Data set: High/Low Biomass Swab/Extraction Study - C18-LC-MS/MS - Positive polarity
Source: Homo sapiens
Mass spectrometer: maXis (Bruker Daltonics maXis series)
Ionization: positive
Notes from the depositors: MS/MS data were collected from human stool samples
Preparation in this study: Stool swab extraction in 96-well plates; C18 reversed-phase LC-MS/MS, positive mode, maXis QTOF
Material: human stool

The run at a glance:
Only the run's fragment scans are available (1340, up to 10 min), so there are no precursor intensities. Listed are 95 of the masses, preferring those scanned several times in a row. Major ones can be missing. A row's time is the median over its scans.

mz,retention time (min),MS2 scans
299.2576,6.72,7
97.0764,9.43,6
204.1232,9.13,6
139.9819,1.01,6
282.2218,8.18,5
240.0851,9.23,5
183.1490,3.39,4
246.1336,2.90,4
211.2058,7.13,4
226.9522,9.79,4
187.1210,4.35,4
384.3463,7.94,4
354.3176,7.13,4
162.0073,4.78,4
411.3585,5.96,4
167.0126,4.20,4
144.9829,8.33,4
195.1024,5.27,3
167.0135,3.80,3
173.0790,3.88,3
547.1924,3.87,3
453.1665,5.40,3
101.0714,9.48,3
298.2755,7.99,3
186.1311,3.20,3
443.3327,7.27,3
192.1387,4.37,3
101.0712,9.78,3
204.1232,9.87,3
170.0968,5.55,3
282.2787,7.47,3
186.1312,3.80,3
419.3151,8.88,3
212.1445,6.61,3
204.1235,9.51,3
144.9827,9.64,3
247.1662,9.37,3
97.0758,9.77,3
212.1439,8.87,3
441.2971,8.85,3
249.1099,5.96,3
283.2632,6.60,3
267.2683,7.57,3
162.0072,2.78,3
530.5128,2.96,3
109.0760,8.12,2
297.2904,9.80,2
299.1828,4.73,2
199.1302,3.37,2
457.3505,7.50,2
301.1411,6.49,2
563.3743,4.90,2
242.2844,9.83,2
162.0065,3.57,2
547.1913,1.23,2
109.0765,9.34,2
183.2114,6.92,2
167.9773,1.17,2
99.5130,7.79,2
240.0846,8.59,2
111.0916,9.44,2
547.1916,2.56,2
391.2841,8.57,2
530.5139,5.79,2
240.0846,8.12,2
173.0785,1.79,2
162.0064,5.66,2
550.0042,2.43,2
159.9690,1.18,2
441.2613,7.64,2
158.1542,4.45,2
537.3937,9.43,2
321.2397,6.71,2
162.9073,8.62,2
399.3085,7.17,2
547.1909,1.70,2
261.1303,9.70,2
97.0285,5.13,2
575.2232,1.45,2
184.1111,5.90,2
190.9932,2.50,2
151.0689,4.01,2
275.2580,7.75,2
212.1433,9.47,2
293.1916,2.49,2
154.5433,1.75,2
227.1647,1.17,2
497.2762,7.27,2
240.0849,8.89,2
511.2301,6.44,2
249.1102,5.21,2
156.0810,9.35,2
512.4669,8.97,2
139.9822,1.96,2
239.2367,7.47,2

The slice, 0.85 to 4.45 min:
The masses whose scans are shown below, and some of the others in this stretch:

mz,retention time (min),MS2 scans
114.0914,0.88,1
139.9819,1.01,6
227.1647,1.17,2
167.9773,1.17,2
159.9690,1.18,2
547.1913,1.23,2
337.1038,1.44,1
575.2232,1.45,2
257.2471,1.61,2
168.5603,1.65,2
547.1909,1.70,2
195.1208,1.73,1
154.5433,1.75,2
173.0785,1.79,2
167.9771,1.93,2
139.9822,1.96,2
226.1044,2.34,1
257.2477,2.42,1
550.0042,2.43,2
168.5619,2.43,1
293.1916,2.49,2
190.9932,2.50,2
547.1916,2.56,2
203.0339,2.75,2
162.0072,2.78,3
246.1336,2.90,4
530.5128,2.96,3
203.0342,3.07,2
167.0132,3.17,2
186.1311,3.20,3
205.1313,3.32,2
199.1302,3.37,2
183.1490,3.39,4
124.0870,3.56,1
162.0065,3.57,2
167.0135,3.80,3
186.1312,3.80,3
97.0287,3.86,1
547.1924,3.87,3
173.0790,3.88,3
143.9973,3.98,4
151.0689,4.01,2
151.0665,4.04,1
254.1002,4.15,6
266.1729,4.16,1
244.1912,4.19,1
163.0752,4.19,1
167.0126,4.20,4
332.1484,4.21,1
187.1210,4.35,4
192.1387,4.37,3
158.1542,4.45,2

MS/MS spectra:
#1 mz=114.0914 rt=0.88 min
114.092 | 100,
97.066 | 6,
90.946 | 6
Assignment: Ion formula C6H12NO+; adduct and structure open.
Fragment ions:
- 114.092 precursor
- 97.066 C6H9O+

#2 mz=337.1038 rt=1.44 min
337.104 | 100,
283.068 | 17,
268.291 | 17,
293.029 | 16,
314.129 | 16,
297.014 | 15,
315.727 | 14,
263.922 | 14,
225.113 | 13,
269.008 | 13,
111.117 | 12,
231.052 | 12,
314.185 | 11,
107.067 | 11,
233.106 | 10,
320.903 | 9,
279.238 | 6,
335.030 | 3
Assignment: Ion formula probably C18H18NaO5+. Another ion of the same compound would help confirm this.

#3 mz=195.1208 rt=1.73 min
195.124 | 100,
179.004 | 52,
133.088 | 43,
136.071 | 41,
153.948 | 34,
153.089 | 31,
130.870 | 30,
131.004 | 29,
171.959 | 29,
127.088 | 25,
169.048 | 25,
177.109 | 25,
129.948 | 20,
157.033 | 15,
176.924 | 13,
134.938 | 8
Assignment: Precursor loses H2O to 177.109. No confident formula. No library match.

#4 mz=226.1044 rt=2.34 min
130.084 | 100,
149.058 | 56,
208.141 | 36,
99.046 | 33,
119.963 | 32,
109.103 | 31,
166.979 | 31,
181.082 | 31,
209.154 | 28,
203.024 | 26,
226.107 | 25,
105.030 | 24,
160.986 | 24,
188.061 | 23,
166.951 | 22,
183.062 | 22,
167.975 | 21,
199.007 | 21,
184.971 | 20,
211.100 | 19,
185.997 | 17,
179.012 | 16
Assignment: Ion formula C9H17NNaO4+; adduct and structure open. Another ion of the same compound would help confirm this. Much of the strong signal is not assigned to this ion.

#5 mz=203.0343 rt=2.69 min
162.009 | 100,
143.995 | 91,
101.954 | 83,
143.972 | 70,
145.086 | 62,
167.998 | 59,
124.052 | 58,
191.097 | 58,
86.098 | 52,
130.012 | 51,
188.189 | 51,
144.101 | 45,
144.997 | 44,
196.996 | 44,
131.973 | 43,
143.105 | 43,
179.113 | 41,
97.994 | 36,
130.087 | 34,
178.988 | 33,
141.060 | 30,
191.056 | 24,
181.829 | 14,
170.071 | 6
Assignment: Precursor loses H2O + NH3 to 167.998. No confident formula. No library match.

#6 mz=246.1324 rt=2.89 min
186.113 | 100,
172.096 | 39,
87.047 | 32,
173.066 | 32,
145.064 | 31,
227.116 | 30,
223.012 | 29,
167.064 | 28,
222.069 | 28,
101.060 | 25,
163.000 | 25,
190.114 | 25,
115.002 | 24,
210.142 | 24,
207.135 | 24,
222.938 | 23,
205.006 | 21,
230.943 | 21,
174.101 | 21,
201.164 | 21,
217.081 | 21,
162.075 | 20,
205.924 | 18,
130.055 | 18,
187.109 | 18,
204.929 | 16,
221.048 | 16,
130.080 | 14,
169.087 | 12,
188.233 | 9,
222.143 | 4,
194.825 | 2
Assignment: Ion formula probably C11H20NO5+. A better scan would help confirm this. Much of the strong signal is not assigned to this ion.

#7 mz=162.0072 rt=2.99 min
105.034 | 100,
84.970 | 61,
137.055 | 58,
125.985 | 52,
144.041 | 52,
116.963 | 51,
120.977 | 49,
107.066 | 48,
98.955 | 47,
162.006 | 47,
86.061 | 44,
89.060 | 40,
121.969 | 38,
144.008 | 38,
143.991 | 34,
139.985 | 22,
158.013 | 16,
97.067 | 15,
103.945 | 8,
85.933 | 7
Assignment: Precursor loses 2 H2O to 125.985. No confident formula. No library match.

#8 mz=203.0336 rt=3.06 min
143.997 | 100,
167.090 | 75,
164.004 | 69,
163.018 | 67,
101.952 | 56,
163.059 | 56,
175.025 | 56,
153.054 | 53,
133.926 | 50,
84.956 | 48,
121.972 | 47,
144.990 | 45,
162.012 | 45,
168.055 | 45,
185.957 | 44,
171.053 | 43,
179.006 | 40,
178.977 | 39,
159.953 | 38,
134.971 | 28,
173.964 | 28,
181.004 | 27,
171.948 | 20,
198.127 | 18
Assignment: Ion formula probably C9H8NaO4+. Another ion of the same compound would help confirm this. Much of the strong signal is not assigned to this ion.

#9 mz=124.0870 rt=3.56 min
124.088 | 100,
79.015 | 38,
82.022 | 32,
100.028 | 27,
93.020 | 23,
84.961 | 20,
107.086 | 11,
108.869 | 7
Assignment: Ion formula probably C6H10N3+. A better scan would help confirm this.

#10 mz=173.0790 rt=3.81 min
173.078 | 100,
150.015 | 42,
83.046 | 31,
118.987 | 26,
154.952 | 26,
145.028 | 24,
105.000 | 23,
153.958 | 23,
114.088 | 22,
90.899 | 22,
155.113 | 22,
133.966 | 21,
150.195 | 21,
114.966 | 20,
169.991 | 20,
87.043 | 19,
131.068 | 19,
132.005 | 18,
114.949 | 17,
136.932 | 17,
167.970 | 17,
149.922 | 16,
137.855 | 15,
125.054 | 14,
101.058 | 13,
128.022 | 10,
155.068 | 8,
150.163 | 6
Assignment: Precursor loses H2O to 155.068, C2H2O to 131.068. Fragments with one fitting formula: 87.043 C4H7O2+. No confident formula. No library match.

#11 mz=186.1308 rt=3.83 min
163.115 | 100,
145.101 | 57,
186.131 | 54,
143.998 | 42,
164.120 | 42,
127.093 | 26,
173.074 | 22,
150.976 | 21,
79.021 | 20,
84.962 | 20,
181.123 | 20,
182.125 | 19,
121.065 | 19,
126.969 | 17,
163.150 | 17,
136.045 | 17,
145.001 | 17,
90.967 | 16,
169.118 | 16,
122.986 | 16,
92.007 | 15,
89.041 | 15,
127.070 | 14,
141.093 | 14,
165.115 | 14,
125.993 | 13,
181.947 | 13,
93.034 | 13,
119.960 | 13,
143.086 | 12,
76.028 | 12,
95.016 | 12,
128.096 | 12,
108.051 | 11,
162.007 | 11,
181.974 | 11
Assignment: No confident formula. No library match.

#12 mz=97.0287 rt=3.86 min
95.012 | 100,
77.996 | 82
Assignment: Ion formula probably C5H5O2+.

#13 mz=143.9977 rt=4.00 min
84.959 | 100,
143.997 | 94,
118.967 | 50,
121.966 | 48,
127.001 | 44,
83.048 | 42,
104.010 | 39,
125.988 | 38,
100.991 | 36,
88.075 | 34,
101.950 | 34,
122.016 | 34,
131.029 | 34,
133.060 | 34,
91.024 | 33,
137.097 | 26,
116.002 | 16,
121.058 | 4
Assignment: Precursor loses H2O to 125.988, CO to 116.002, C3H6 to 101.950, HNCO to 100.991. No confident formula. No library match.

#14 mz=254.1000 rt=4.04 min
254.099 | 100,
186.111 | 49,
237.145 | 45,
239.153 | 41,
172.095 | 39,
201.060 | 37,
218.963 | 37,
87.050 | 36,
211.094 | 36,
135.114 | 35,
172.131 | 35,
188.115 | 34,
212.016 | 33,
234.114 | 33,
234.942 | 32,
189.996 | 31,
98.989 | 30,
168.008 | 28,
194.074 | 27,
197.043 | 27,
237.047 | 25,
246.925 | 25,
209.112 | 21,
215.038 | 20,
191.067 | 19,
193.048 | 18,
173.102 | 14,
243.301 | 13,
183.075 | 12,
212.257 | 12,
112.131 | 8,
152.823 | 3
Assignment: Ion formula C10H17NNaO5+; adduct and structure open. A better scan would help confirm this. Much of the strong signal is not assigned to this ion.

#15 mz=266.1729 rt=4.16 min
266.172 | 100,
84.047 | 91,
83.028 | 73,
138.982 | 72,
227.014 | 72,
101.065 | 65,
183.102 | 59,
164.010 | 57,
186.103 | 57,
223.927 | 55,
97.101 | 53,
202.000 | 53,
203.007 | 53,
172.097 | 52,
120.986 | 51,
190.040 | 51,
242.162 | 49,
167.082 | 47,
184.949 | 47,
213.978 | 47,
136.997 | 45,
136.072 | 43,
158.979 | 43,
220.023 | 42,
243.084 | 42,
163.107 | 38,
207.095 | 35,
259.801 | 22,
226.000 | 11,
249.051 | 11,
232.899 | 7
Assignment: Ion formula C13H25NNaO3+; adduct and structure open. Another ion of the same compound would help confirm this. Much of the strong signal is not assigned to this ion.

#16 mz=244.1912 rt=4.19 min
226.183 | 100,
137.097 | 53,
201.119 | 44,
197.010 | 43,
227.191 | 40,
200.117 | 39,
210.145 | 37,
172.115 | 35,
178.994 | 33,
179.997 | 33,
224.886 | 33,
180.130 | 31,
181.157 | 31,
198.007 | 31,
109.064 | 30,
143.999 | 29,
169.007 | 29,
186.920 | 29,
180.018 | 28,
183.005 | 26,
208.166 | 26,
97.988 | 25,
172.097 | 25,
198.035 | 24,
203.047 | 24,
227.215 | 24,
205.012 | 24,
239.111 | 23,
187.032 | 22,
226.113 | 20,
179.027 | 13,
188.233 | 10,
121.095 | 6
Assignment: Ion formula probably C13H26NO3+. Much of the strong signal is not assigned to this ion.

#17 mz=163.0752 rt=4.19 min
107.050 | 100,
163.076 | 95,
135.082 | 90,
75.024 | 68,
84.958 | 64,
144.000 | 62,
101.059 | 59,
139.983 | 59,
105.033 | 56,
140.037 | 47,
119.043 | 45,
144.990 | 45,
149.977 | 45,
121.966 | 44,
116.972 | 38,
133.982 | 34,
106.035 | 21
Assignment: Ion formula probably C10H11O2+.

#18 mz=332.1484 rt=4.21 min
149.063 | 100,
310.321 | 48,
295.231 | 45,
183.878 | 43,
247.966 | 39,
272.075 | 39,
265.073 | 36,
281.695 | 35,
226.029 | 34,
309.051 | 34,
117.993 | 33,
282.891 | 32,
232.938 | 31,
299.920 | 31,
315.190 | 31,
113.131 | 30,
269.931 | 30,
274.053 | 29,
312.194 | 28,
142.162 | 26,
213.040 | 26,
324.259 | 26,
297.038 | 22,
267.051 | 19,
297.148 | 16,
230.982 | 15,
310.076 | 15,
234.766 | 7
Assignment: Ion formula probably C18H22NO5+. A better scan would help confirm this. Much of the strong signal is not assigned to this ion.

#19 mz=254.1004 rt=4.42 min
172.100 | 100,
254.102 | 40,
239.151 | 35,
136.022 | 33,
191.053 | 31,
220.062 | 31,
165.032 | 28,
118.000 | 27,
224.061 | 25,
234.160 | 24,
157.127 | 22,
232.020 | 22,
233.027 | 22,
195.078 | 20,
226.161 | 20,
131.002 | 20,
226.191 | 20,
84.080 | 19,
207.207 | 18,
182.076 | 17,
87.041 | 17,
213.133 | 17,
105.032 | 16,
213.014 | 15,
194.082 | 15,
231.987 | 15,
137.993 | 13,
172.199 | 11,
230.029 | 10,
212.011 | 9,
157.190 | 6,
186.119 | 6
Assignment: Ion formula probably C10H17NNaO5+. A better scan would help confirm this. Much of the strong signal is not assigned to this ion.

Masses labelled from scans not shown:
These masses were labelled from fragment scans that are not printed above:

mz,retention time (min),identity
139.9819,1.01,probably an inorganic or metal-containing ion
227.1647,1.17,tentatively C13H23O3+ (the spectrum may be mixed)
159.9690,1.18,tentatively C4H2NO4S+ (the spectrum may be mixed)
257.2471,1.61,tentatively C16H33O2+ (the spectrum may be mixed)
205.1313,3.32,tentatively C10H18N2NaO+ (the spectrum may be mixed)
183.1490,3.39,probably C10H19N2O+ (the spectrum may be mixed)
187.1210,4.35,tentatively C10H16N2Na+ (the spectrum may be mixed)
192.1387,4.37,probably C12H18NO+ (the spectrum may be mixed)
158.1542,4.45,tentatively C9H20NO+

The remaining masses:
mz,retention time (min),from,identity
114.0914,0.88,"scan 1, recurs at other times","C6H12NO+ (perhaps background, or a peak's tail)"
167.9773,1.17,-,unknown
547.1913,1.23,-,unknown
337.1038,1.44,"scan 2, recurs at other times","tentatively C18H18NaO5+ (perhaps background, or a peak's tail)"
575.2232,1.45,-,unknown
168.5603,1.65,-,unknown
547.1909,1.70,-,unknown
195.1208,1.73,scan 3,unknown
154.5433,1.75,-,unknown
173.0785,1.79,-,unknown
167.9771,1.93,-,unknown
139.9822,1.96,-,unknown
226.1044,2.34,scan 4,probably C9H17NNaO4+ (the spectrum may be mixed)
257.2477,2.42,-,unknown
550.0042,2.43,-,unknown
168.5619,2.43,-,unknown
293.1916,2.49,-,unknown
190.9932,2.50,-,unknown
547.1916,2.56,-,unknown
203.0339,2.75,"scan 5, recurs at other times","unknown (perhaps background, or a peak's tail)"
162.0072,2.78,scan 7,unknown
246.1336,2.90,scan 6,tentatively C11H20NO5+ (the spectrum may be mixed)
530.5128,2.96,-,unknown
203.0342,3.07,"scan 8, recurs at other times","tentatively C9H8NaO4+ (the spectrum may be mixed) (perhaps background, or a peak's tail)"
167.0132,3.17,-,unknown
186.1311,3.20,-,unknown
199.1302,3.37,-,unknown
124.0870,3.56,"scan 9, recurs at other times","tentatively C6H10N3+ (perhaps background, or a peak's tail)"
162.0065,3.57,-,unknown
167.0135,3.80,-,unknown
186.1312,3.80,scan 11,unknown
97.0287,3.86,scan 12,tentatively C5H5O2+
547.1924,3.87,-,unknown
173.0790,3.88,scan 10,unknown
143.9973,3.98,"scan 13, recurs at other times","unknown (perhaps background, or a peak's tail)"
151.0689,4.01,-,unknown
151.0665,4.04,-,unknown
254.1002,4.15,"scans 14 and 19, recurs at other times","probably C10H17NNaO5+ (the spectrum may be mixed) (perhaps background, or a peak's tail)"
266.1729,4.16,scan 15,probably C13H25NNaO3+ (the spectrum may be mixed)
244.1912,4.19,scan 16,tentatively C13H26NO3+ (the spectrum may be mixed)
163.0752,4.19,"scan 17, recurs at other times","tentatively C10H11O2+ (perhaps background, or a peak's tail)"
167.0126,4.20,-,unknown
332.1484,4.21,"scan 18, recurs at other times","tentatively C18H22NO5+ (the spectrum may be mixed) (perhaps background, or a peak's tail)"